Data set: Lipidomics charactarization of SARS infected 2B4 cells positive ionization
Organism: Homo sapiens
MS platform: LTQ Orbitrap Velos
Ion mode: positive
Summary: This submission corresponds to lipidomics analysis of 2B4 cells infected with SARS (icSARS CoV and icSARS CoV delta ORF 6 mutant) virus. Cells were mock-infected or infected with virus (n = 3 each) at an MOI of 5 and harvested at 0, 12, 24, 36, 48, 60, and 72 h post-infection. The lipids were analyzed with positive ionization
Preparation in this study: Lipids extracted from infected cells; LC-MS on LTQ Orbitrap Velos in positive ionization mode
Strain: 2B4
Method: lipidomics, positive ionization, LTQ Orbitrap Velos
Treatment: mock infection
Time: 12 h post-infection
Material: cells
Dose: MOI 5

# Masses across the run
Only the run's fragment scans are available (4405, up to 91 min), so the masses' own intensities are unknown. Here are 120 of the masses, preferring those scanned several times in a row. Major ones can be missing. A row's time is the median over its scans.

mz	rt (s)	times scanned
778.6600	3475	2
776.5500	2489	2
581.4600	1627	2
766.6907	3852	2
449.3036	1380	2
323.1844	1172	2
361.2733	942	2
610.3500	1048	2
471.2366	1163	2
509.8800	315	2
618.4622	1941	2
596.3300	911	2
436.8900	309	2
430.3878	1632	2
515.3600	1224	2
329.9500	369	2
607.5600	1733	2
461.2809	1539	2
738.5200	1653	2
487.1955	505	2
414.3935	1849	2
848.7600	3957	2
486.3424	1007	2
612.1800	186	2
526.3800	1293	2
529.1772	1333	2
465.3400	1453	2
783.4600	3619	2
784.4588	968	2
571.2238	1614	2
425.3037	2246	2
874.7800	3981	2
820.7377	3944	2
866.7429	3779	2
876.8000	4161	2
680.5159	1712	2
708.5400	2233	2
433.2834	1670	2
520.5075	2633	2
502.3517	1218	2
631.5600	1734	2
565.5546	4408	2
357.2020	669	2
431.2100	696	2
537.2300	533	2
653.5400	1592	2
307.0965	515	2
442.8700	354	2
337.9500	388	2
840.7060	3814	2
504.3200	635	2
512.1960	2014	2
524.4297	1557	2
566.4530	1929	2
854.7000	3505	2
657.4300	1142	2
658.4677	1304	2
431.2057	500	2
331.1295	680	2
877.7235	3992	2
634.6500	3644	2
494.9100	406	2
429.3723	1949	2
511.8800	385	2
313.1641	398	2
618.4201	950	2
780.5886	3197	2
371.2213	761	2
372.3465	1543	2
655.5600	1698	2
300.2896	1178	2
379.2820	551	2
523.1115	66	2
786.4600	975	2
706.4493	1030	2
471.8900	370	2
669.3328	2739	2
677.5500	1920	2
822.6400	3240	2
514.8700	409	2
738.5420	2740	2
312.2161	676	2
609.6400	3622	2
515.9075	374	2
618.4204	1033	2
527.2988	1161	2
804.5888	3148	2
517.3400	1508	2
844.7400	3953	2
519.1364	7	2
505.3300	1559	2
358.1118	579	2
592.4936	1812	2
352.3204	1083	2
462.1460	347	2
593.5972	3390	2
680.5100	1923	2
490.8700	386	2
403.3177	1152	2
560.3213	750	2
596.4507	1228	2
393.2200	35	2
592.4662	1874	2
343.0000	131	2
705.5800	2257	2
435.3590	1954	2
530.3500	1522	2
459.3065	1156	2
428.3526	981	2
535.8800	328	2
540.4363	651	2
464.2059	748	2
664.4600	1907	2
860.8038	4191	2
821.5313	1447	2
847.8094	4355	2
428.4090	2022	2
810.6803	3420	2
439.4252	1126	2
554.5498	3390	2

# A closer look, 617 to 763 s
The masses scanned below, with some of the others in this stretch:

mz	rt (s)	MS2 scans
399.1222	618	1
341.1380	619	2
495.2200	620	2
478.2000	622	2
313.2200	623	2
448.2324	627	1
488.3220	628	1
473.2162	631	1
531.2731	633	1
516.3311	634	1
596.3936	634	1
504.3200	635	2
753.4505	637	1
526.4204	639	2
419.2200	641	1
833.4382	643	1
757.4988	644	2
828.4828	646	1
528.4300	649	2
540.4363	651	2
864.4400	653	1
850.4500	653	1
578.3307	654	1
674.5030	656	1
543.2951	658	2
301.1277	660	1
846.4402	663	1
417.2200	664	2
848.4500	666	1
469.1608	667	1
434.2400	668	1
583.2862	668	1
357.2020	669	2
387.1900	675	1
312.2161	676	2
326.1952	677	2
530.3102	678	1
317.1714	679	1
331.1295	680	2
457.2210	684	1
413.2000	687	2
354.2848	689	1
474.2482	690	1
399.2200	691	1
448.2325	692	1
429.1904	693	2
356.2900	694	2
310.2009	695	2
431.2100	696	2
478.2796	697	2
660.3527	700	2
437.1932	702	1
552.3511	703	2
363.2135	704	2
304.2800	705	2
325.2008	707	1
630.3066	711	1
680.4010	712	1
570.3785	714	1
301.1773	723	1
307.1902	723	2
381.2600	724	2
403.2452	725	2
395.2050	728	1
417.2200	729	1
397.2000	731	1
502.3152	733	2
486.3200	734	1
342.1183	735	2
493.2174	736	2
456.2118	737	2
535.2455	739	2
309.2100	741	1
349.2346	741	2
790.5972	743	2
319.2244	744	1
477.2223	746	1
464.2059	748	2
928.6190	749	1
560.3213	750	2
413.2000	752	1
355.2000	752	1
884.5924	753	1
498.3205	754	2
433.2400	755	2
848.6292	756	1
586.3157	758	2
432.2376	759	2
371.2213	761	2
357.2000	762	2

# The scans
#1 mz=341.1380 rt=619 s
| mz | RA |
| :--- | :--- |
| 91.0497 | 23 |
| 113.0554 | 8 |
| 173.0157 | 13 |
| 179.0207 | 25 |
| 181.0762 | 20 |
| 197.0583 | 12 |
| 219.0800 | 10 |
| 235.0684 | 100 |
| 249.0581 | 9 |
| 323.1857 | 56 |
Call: Best ion formula, uncertain: C20H21O5+. A better scan would help confirm this. Some main peaks are unassigned, so the spectrum may be mixed.

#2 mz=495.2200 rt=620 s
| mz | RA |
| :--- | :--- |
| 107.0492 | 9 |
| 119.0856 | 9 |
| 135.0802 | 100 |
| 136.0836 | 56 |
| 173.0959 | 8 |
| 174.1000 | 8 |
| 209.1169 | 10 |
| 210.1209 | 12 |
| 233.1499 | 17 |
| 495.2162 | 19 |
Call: Small ions: 135.0802 C9H11O+, 119.0856 C9H11+, 107.0492 C7H7O+.

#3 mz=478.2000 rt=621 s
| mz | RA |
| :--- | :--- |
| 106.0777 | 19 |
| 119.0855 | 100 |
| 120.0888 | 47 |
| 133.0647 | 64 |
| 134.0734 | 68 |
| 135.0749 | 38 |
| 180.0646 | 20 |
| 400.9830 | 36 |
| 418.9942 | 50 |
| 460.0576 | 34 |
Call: Small ions: 119.0855 C9H11+.

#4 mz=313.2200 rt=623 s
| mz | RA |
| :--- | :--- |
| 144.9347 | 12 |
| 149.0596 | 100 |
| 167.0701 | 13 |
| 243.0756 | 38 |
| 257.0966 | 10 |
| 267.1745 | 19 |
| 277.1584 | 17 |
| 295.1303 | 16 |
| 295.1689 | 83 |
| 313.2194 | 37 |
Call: Not annotated.

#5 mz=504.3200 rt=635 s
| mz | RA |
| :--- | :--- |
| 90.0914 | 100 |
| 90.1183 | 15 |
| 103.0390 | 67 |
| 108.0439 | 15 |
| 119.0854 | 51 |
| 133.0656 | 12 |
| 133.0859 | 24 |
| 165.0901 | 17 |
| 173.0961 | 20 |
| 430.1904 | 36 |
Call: Small ions: 133.0859 C6H13O3+, 119.0854 C9H11+, 103.0390 C4H7O3+, 90.0914 C4H12NO+.

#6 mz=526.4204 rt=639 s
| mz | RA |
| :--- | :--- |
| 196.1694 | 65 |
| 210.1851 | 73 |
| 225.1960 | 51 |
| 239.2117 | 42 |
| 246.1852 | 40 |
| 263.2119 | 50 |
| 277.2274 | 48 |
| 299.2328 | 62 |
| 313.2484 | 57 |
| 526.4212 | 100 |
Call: Best ion formula, uncertain: C29H56N3O5+. Confidence 0.55.
Peak assignments:
- 196.1694 C12H22NO+
- 210.1851 C13H24NO+
- 225.1960 C13H25N2O+
- 239.2117 C14H27N2O+
- 246.1852 C16H24NO+
- 263.2119 C16H27N2O+
- 277.2274 C17H29N2O+
- 299.2328 C16H31N2O3+
- 313.2484 C17H33N2O3+
- 526.4212 C29H56N3O5+ precursor

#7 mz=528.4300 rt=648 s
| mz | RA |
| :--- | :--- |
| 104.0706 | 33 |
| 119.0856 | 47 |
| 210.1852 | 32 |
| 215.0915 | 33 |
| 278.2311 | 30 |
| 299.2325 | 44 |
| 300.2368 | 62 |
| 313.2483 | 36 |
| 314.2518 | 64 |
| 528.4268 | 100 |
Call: Small ions: 119.0856 C9H11+, 104.0706 C4H10NO2+.

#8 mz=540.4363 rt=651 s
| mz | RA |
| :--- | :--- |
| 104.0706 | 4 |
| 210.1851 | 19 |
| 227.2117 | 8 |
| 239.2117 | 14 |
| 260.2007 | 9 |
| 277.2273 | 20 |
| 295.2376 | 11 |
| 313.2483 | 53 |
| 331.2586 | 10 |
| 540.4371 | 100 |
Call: Best formula C30H57N3O5 as [M+H]+; not identified further.
Peak assignments:
- 104.0706 C4H10NO2+
- 210.1851 C13H24NO+
- 227.2117 C13H27N2O+
- 239.2117 C14H27N2O+
- 260.2007 C17H26NO+
- 277.2273 C17H29N2O+
- 295.2376 C17H31N2O2+
- 313.2483 C17H33N2O3+
- 331.2586 C17H35N2O4+
- 540.4371 C30H58N3O5+ precursor

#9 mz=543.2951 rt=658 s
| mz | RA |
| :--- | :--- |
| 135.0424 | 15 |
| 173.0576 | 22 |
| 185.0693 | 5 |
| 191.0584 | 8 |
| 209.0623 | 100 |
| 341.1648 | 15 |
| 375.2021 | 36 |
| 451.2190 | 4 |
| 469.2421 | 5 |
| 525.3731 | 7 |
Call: Best ion formula, uncertain: C31H43O8+. A better scan would help confirm this. Some main peaks are unassigned, so the spectrum may be mixed.

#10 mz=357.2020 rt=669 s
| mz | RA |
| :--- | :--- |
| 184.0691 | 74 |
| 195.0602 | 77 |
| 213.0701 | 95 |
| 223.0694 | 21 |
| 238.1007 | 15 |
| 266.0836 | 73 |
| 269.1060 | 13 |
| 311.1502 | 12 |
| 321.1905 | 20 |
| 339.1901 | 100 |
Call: Formula candidates: C23H27F2O+, score 0.12.

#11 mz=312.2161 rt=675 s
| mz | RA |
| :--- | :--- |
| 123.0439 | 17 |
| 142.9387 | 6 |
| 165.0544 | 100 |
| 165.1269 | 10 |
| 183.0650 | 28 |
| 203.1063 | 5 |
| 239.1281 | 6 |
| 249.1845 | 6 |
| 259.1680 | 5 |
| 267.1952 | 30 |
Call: Ion C17H30NO4+, likely [M+NH4]+ of C17H26O4; structure open. Confidence 0.88.
Peak assignments:
- 123.0439 C7H7O2+
- 165.0544 C9H9O3+
- 165.1269 C11H17O+
- 183.0650 C9H11O4+
- 239.1281 C13H19O4+ loss of C4H11N
- 249.1845 C16H25O2+ loss of CH5NO2
- 259.1680 C17H23O2+ loss of 2 H2O + NH3
- 267.1952 C16H27O3+ loss of CH3NO

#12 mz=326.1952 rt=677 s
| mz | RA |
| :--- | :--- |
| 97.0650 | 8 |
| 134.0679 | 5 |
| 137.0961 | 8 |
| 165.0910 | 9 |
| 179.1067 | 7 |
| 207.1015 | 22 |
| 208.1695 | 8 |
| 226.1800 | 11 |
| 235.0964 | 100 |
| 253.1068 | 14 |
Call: Best ion formula, uncertain: C17H28NO5+. A better scan would help confirm this.

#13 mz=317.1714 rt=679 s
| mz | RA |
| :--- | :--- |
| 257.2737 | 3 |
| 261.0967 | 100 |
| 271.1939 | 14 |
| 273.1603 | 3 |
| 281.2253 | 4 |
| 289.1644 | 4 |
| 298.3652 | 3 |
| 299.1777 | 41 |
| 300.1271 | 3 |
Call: Comes out with scan 11, and the two masses fit one molecule, C17H26O4, as [M+NH4]+ there and [M+Na]+ here. The ion is then C17H26NaO4+.

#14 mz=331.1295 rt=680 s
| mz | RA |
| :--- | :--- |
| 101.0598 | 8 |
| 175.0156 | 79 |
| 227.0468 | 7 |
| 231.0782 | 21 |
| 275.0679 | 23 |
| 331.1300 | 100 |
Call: Best ion formula, uncertain: C15H24O6P+. Confidence 0.50.
Structure candidates for C15H23O6P [M+H]+, most likely first:
- CCCCOP(=O)(OCC1(CO)COC1)Oc1ccccc1 (in silico): 0.15
- none of these: 0.85
Peak assignments:
- 101.0598 C5H9O2+
- 175.0156 C6H8O4P+
- 227.0468 C10H12O4P+
- 231.0782 C10H16O4P+
- 275.0679 C11H16O6P+ loss of C4H8
- 331.1300 C15H24O6P+ precursor

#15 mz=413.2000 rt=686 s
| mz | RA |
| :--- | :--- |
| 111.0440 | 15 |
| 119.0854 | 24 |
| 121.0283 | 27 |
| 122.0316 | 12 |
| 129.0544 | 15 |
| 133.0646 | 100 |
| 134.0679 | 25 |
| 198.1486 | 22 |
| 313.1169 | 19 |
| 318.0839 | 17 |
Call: Small ions: 129.0544 C6H9O3+, 119.0854 C9H11+, 111.0440 C6H7O2+.

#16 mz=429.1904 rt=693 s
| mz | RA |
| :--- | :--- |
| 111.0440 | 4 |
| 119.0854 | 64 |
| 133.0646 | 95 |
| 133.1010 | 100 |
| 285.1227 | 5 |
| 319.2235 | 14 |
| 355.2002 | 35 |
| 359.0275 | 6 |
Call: Best ion formula, uncertain: C24H29O7+. Confidence 0.64.
Peak assignments:
- 119.0854 C9H11+
- 133.0646 C9H9O+
- 133.1010 C10H13+

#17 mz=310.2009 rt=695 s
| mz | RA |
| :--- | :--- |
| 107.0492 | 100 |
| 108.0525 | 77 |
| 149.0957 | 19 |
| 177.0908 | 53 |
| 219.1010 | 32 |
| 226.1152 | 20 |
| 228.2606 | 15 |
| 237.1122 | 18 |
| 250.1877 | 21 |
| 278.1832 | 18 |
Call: Ion C17H28NO4+, likely [M+NH4]+ of C17H24O4; structure open.

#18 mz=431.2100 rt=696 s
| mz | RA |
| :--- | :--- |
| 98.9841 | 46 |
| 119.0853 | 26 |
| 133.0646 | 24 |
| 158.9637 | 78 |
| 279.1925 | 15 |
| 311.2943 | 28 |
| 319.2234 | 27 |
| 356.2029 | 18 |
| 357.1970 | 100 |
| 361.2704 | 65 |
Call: Small ions: 119.0853 C9H11+.

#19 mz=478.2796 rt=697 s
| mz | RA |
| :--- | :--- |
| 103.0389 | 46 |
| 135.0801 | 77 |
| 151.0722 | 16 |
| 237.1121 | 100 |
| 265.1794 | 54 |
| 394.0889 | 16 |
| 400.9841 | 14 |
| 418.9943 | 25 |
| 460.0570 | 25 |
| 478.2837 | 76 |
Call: Ion C26H40NO7+, likely [M+NH4]+ of C26H36O7; structure open. Confidence 0.99. Class: Benzene and substituted derivatives.
Structure candidates for C26H36O7 [M+NH4]+, most likely first:
- CCCCOCC(O)COc1ccc(C(C)(C)c2ccc(OCC(O)COC=O)cc2)cc1 (in silico): 0.16
- CC(C)COCC(O)COc1ccc(C(C)(C)c2ccc(OCC(O)COC=O)cc2)cc1 (in silico): 0.05
- none of these: 0.79
Peak assignments:
- 103.0389 C4H7O3+
- 135.0801 C9H11O+
- 237.1121 C13H17O4+
- 265.1794 C16H25O3+
- 478.2837 C26H40NO7+ precursor

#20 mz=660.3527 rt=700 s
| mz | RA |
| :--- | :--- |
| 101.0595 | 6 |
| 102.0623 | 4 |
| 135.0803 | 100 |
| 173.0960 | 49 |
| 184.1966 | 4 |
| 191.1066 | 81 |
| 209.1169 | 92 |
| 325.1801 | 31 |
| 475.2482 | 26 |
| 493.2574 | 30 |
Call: [M+NH4]+ of C39H46O8, probably CC(C)(c1ccc(OCC(O)CO)cc1)c1ccc(OCC(O)COc2ccc(C(C)(C)c3ccc(OCC4CO4)cc3)cc2)cc1. Confidence 0.77. Class: Benzene and substituted derivatives.
Structure candidates for C39H46O8 [M+NH4]+, most likely first:
- CC(C)(c1ccc(OCC(O)CO)cc1)c1ccc(OCC(O)COc2ccc(C(C)(C)c3ccc(OCC4CO4)cc3)cc2)cc1: 0.77
- none of these: 0.23
Peak assignments:
- 101.0595 C5H9O2+
- 135.0803 C9H11O+
- 173.0960 C12H13O+
- 191.1066 C12H15O2+ (piece *C(C)(C)c1ccc(OCC2CO2)cc1)
- 209.1169 C12H17O3+ (piece *C(C)(C)c1ccc(OCC(O)CO)cc1)
- 325.1801 C21H25O3+
- 475.2482 C30H35O5+
- 493.2574 C30H37O6+

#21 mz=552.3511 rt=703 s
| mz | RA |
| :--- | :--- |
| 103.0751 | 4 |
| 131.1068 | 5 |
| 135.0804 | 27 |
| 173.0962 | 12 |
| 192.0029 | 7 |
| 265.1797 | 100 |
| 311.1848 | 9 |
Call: Small ions: 135.0804 C9H11O+, 131.1068 C7H15O2+.

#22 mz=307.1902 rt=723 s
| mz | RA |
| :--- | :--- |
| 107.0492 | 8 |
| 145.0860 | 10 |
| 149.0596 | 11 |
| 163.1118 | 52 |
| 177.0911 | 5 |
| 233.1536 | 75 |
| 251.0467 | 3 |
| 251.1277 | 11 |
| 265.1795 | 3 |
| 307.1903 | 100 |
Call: Ion formula C18H27O4+; adduct and structure open. Confidence 0.94.
Peak assignments:
- 107.0492 C7H7O+
- 145.0860 C7H13O3+
- 149.0596 C9H9O2+
- 163.1118 C11H15O+
- 177.0911 C11H13O2+
- 233.1536 C15H21O2+ loss of C3H6O2
- 251.1277 C14H19O4+ loss of C4H8
- 307.1903 C18H27O4+ precursor

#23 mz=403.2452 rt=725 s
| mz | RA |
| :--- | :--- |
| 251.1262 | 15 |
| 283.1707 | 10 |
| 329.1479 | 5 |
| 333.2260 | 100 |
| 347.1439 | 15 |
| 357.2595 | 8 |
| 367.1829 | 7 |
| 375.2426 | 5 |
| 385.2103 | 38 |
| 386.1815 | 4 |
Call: Best ion formula, uncertain: C22H36NaO5+. Another ion of the same compound would help confirm this. Some main peaks are unassigned, so the spectrum may be mixed.

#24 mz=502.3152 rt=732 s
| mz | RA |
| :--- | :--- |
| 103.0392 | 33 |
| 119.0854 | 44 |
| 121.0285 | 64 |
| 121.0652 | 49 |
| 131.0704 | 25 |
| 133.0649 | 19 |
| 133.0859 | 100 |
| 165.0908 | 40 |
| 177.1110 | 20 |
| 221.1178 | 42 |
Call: Best ion formula, uncertain: C29H44NO6+. Confidence 0.79.
Peak assignments:
- 103.0392 C4H7O3+
- 119.0854 C9H11+
- 121.0285 C7H5O2+
- 121.0652 C8H9O+
- 131.0704 C6H11O3+
- 133.0649 C9H9O+
- 165.0908 C10H13O2+
- 221.1178 C13H17O3+

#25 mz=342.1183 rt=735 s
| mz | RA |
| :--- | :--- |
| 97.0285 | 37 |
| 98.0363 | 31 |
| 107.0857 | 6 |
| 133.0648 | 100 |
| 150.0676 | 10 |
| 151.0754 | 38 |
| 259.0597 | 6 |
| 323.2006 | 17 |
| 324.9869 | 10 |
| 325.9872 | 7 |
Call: Formula candidates: C15H20NO8+, score 0.53; C16H24NO3S2+, score 0.11. If C15H20NO8+: peaks explained: 259.0597 C14H11O5+, 151.0754 C9H11O2+, 133.0648 C9H9O+, 107.0857 C8H11+, 97.0285 C5H5O2+.

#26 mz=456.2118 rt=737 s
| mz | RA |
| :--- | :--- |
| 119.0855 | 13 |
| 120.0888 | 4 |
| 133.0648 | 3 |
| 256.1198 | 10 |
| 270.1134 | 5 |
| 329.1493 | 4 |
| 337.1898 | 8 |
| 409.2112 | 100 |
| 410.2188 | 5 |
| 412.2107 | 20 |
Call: Formula candidates: C24H30N3O6+, score 0.77. If right, neutral C24H29N3O6, [M+H]+. If C24H30N3O6+: assigned ions: 337.1898 C21H25N2O2+, 270.1134 C16H16NO3+, 119.0855 C9H11+.

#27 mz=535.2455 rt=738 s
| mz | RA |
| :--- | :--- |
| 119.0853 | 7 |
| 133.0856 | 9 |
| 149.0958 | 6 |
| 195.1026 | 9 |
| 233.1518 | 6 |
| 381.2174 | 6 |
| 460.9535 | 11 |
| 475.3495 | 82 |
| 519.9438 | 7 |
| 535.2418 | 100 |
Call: Small ions: 149.0958 C10H13O+, 119.0853 C9H11+.

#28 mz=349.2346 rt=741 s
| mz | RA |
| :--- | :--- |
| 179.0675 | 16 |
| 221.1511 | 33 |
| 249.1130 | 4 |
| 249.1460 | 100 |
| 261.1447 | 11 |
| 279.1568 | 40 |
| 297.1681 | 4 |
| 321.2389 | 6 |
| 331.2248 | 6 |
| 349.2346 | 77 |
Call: Formula candidates: C19H34NaO4+, score 0.34.

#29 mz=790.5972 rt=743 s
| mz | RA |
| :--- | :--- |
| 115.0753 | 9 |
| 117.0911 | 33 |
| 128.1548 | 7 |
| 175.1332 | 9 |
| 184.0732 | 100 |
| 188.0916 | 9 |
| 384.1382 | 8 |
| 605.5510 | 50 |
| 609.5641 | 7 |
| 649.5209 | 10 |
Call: Small ions: 117.0911 C6H13O2+, 115.0753 C6H11O2+.

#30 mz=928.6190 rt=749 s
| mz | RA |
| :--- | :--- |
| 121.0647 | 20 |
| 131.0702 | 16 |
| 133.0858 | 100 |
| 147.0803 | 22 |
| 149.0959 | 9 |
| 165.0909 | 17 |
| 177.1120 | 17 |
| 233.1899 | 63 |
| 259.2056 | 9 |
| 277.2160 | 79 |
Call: Ion C46H90NO17+, likely [M+NH4]+ of C46H86O17; structure open. Confidence 0.76.
Structure candidates for C46H86O17 [M+NH4]+, most likely first:
- CC(C)(C)CC(C)(C)c1ccc(OCCOCCOCCOCCOCCOCCOCCOCCOCCOCCOCCOCCOCCOCCOCCOCCO)cc1: 0.27
- CCCCCCCCc1ccc(OCCOCCOCCOCCOCCOCCOCCOCCOCCOCCOCCOCCOCCOCCOCCOCCO)cc1: 0.13
- none of these: 0.60
Peak assignments:
- 121.0647 C8H9O+
- 131.0702 C6H11O3+
- 133.0858 C6H13O3+
- 147.0803 C10H11O+
- 149.0959 C10H13O+
- 165.0909 C10H13O2+
- 177.1120 C8H17O4+
- 233.1899 C16H25O+
- 259.2056 C18H27O+
- 277.2160 C18H29O2+

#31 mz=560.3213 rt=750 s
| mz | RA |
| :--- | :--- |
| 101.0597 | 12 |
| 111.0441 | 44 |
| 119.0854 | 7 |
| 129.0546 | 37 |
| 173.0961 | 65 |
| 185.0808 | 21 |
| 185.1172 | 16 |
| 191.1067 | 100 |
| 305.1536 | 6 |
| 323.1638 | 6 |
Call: Ion C31H46NO8+, likely [M+NH4]+ of C31H42O8; structure open. Confidence 0.72. Class: Benzene and substituted derivatives.
Peak assignments:
- 101.0597 C5H9O2+
- 111.0441 C6H7O2+
- 119.0854 C9H11+
- 129.0546 C6H9O3+
- 173.0961 C12H13O+
- 185.0808 C9H13O4+
- 185.1172 C10H17O3+
- 191.1067 C12H15O2+
- 305.1536 C21H21O2+
- 323.1638 C21H23O3+

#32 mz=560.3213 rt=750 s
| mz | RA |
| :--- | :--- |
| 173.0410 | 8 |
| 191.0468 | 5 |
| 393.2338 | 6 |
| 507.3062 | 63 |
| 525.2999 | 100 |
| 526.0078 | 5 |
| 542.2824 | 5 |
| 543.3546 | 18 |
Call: Best ion formula, uncertain: C31H46NO8+. A better scan would help confirm this. Some main peaks are unassigned, so the spectrum may be mixed.

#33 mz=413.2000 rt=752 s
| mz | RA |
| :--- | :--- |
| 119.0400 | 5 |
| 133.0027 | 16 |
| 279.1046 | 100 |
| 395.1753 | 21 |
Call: Formula candidates: C22H29N4O2S+, score 0.11.

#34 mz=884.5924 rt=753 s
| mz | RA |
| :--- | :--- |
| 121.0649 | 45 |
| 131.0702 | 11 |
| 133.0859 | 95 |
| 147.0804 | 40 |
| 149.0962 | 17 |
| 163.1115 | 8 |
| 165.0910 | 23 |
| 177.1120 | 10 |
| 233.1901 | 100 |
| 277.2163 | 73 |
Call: Ion C44H86NO16+, likely [M+NH4]+ of C44H82O16; structure open. Confidence 0.71.
Structure candidates for C44H82O16 [M+NH4]+, most likely first:
- CC(C)(C)CC(C)(C)c1ccc(OCCOCCOCCOCCOCCOCCOCCOCCOCCOCCOCCOCCOCCOCCOCCO)cc1: 0.42
- CCCCCCCCc1ccc(OCCOCCOCCOCCOCCOCCOCCOCCOCCOCCOCCOCCOCCOCCOCCO)cc1: 0.12
- none of these: 0.46
Peak assignments:
- 121.0649 C8H9O+
- 131.0702 C6H11O3+
- 133.0859 C6H13O3+
- 147.0804 C10H11O+
- 149.0962 C10H13O+
- 163.1115 C11H15O+
- 165.0910 C10H13O2+
- 177.1120 C8H17O4+
- 233.1901 C16H25O+
- 277.2163 C18H29O2+

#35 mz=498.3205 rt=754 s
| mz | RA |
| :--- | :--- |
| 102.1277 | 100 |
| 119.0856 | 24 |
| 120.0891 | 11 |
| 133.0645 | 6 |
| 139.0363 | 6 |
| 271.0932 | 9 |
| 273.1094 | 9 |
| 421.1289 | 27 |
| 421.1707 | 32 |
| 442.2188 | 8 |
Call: Small ions: 119.0856 C9H11+, 102.1277 C6H16N+.

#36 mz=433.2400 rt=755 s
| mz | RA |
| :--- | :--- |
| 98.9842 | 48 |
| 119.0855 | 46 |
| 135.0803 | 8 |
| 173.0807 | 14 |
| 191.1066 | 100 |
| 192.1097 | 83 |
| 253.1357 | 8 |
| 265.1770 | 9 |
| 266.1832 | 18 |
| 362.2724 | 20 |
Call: Best ion formula, uncertain: C24H34NO6+. The selected precursor is its M+1 isotope peak.

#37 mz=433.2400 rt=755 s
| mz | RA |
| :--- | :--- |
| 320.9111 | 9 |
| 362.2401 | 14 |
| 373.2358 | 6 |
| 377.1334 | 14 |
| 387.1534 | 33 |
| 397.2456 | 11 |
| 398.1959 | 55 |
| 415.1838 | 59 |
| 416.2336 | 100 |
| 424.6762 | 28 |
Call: Best ion formula, uncertain: C24H34NO6+. The selected precursor is its M+1 isotope peak.

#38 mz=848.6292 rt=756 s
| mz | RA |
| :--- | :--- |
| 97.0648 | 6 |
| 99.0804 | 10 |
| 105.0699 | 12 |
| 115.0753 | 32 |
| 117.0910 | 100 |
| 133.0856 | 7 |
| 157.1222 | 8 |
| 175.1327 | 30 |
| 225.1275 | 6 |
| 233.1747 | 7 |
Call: [M+NH4]+ of C42H86O15, probably CC(O)COC(C)COC(C)COC(C)COC(C)COC(C)COC(C)COC(C)COC(C)COC(C)COC(C)COC(C)COC(C)COC(C)CO. Confidence 0.73. Class: Organooxygen compounds.
Structure candidates for C42H86O15 [M+NH4]+, most likely first:
- CC(O)COC(C)COC(C)COC(C)COC(C)COC(C)COC(C)COC(C)COC(C)COC(C)COC(C)COC(C)COC(C)COC(C)CO: 0.73
- OCCCOCCCOCCCOCCCOCCCOCCCOCCCOCCCOCCCOCCCOCCCOCCCOCCCOCCCO: 0.05
- none of these: 0.22
Peak assignments:
- 97.0648 C6H9O+
- 99.0804 C6H11O+
- 105.0699 C8H9+
- 115.0753 C6H11O2+
- 117.0910 C6H13O2+
- 133.0856 C6H13O3+
- 157.1222 C9H17O2+
- 175.1327 C9H19O3+
- 225.1275 C16H17O+
- 233.1747 C12H25O4+

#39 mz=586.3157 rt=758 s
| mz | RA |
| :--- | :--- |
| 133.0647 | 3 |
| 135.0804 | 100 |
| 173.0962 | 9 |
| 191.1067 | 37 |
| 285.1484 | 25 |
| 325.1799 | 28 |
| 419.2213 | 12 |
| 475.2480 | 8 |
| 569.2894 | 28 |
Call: [M+NH4]+ of C36H40O6; a weak lead is CC(C)(c1ccc(O)cc1)c1ccc(OCC(O)COc2ccc(C(C)(C)c3ccc(OCC4CO4)cc3)cc2)cc1 or something close to it. Confidence 0.50. Class: Benzene and substituted derivatives.
Structure candidates for C36H40O6 [M+NH4]+, most likely first:
- CC(C)(c1ccc(O)cc1)c1ccc(OCC(O)COc2ccc(C(C)(C)c3ccc(OCC4CO4)cc3)cc2)cc1: 0.22
- CC1(C)c2ccc(cc2)OCC(O)COc2ccc(cc2)C(C)(C)c2ccc(cc2)OCC(O)COc2ccc1cc2: 0.22
- none of these: 0.56
Peak assignments:
- 135.0804 C9H11O+
- 173.0962 C12H13O+
- 191.1067 C12H15O2+
- 285.1484 C18H21O3+
- 325.1799 C21H25O3+
- 419.2213 C27H31O4+
- 475.2480 C30H35O5+
- 569.2894 C36H41O6+ loss of NH3

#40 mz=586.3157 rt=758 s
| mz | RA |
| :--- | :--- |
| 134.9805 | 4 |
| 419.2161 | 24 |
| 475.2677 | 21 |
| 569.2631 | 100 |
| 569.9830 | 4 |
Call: Ion formula C36H44NO6+; adduct and structure open. A better scan would help confirm this. Some main peaks are unassigned, so the spectrum may be mixed.

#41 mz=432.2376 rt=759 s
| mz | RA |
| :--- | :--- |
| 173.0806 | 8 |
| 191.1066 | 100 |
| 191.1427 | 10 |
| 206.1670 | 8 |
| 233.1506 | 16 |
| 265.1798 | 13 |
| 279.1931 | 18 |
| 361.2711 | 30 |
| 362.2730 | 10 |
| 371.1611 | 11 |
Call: [M+NH4]+ of C24H30O6; a weak lead is CC(C)(c1ccc(OCC(O)COCC2CO2)cc1)c1ccc(OCC2CO2)cc1 or something close to it. Confidence 0.51. Class: Benzene and substituted derivatives.
Structure candidates for C24H30O6 [M+NH4]+, most likely first:
- CC(C)(c1ccc(OCC(O)COCC2CO2)cc1)c1ccc(OCC2CO2)cc1: 0.13
- none of these: 0.87
Peak assignments:
- 173.0806 C8H13O4+
- 191.1066 C12H15O2+
- 191.1427 C13H19O+
- 265.1798 C16H25O3+

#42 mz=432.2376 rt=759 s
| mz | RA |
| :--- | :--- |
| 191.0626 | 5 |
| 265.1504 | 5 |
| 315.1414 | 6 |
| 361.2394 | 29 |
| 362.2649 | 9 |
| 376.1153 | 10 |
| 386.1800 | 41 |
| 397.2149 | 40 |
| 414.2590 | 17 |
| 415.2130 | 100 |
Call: Best ion formula, uncertain: C24H34NO6+. A better scan would help confirm this.

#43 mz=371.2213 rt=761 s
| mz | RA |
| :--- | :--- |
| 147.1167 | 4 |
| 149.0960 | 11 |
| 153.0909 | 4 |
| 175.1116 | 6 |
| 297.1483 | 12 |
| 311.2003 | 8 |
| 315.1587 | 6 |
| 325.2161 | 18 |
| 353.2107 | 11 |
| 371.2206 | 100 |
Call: Ion formula C23H31O4+; adduct and structure open. Confidence 0.99.
Peak assignments:
- 147.1167 C11H15+
- 149.0960 C10H13O+
- 153.0909 C9H13O2+
- 175.1116 C12H15O+
- 297.1483 C19H21O3+ loss of C4H10O
- 311.2003 C21H27O2+ loss of C2H4O2
- 315.1587 C19H23O4+ loss of C4H8
- 325.2161 C22H29O2+ loss of CH2O2
- 353.2107 C23H29O3+ loss of H2O
- 371.2206 C23H31O4+ precursor

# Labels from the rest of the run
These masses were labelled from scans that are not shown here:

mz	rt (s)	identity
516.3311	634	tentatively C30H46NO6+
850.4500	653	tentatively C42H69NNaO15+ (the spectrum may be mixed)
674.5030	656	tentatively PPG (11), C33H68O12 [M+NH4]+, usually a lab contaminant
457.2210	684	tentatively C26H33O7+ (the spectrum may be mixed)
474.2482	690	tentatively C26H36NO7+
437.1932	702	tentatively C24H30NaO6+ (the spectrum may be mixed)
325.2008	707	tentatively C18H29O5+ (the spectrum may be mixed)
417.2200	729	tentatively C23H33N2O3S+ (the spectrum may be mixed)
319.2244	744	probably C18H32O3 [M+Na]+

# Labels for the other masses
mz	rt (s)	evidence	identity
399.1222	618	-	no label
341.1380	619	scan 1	tentatively C20H21O5+ (the spectrum may be mixed)
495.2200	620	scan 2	no label
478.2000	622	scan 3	no label
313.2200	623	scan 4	no label
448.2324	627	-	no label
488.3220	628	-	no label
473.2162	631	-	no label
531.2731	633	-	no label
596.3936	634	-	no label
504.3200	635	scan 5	no label
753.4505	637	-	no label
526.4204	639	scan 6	tentatively C29H56N3O5+
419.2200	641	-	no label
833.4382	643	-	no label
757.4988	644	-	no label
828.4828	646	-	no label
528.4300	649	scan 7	no label
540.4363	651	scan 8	probably C30H57N3O5 [M+H]+
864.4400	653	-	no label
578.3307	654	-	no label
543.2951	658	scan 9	tentatively C31H43O8+ (the spectrum may be mixed)
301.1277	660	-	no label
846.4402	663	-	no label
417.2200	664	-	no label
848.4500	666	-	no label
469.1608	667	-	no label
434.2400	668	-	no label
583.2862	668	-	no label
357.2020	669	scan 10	no label
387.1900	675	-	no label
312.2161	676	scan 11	probably C17H26O4 [M+NH4]+
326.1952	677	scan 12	tentatively C17H28NO5+
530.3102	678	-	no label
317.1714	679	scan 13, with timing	probably [M+Na]+ of the molecule that gives 312.2161 (C17H26O4)
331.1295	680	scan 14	tentatively C15H24O6P+
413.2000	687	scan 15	no label
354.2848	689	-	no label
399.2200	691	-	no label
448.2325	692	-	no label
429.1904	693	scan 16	tentatively C24H29O7+
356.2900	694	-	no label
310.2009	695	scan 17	probably C17H24O4 [M+NH4]+
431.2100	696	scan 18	no label
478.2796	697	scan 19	probably C26H36O7 [M+NH4]+
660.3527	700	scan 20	likely CC(C)(c1ccc(OCC(O)CO)cc1)c1ccc(OCC(O)COc2ccc(C(C)(C)c3ccc(OCC4CO4)cc3)cc2)cc1, C39H46O8 [M+NH4]+, usually a lab contaminant
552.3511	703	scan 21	no label
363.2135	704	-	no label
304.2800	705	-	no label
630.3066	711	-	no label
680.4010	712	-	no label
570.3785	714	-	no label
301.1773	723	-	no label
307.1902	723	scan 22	C18H27O4+
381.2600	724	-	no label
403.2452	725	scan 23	tentatively C22H36NaO5+ (the spectrum may be mixed)
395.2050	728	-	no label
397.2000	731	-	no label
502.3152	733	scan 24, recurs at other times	tentatively C29H44NO6+ (perhaps background, or a peak's tail)
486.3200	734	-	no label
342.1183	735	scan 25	no label
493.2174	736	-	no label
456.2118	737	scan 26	no label
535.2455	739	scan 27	no label
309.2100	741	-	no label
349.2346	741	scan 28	no label
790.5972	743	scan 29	no label
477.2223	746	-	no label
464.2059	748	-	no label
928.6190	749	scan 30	probably C46H86O17 [M+NH4]+
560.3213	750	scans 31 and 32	probably C31H42O8 [M+NH4]+
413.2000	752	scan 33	no label
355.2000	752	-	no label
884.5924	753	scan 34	probably C44H82O16 [M+NH4]+
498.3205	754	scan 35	no label
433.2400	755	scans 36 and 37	perhaps an isotope peak of C24H34NO6+
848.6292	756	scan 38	likely CC(O)COC(C)COC(C)COC(C)COC(C)COC(C)COC(C)COC(C)COC(C)COC(C)COC(C)COC(C)COC(C)COC(C)CO, C42H86O15 [M+NH4]+, usually a lab contaminant
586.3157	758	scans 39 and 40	tentatively CC(C)(c1ccc(O)cc1)c1ccc(OCC(O)COc2ccc(C(C)(C)c3ccc(OCC4CO4)cc3)cc2)cc1 or an isomer, C36H40O6 [M+NH4]+, usually a lab contaminant
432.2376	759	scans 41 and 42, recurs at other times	tentatively CC(C)(c1ccc(OCC(O)COCC2CO2)cc1)c1ccc(OCC2CO2)cc1 or an isomer, C24H30O6 [M+NH4]+ (perhaps background, or a peak's tail)
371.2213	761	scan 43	C23H31O4+
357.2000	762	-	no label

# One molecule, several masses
- At 676 s, 2 masses probably come from one molecule, C17H26O4: 312.2161 [M+NH4]+ and 317.1714 [M+Na]+.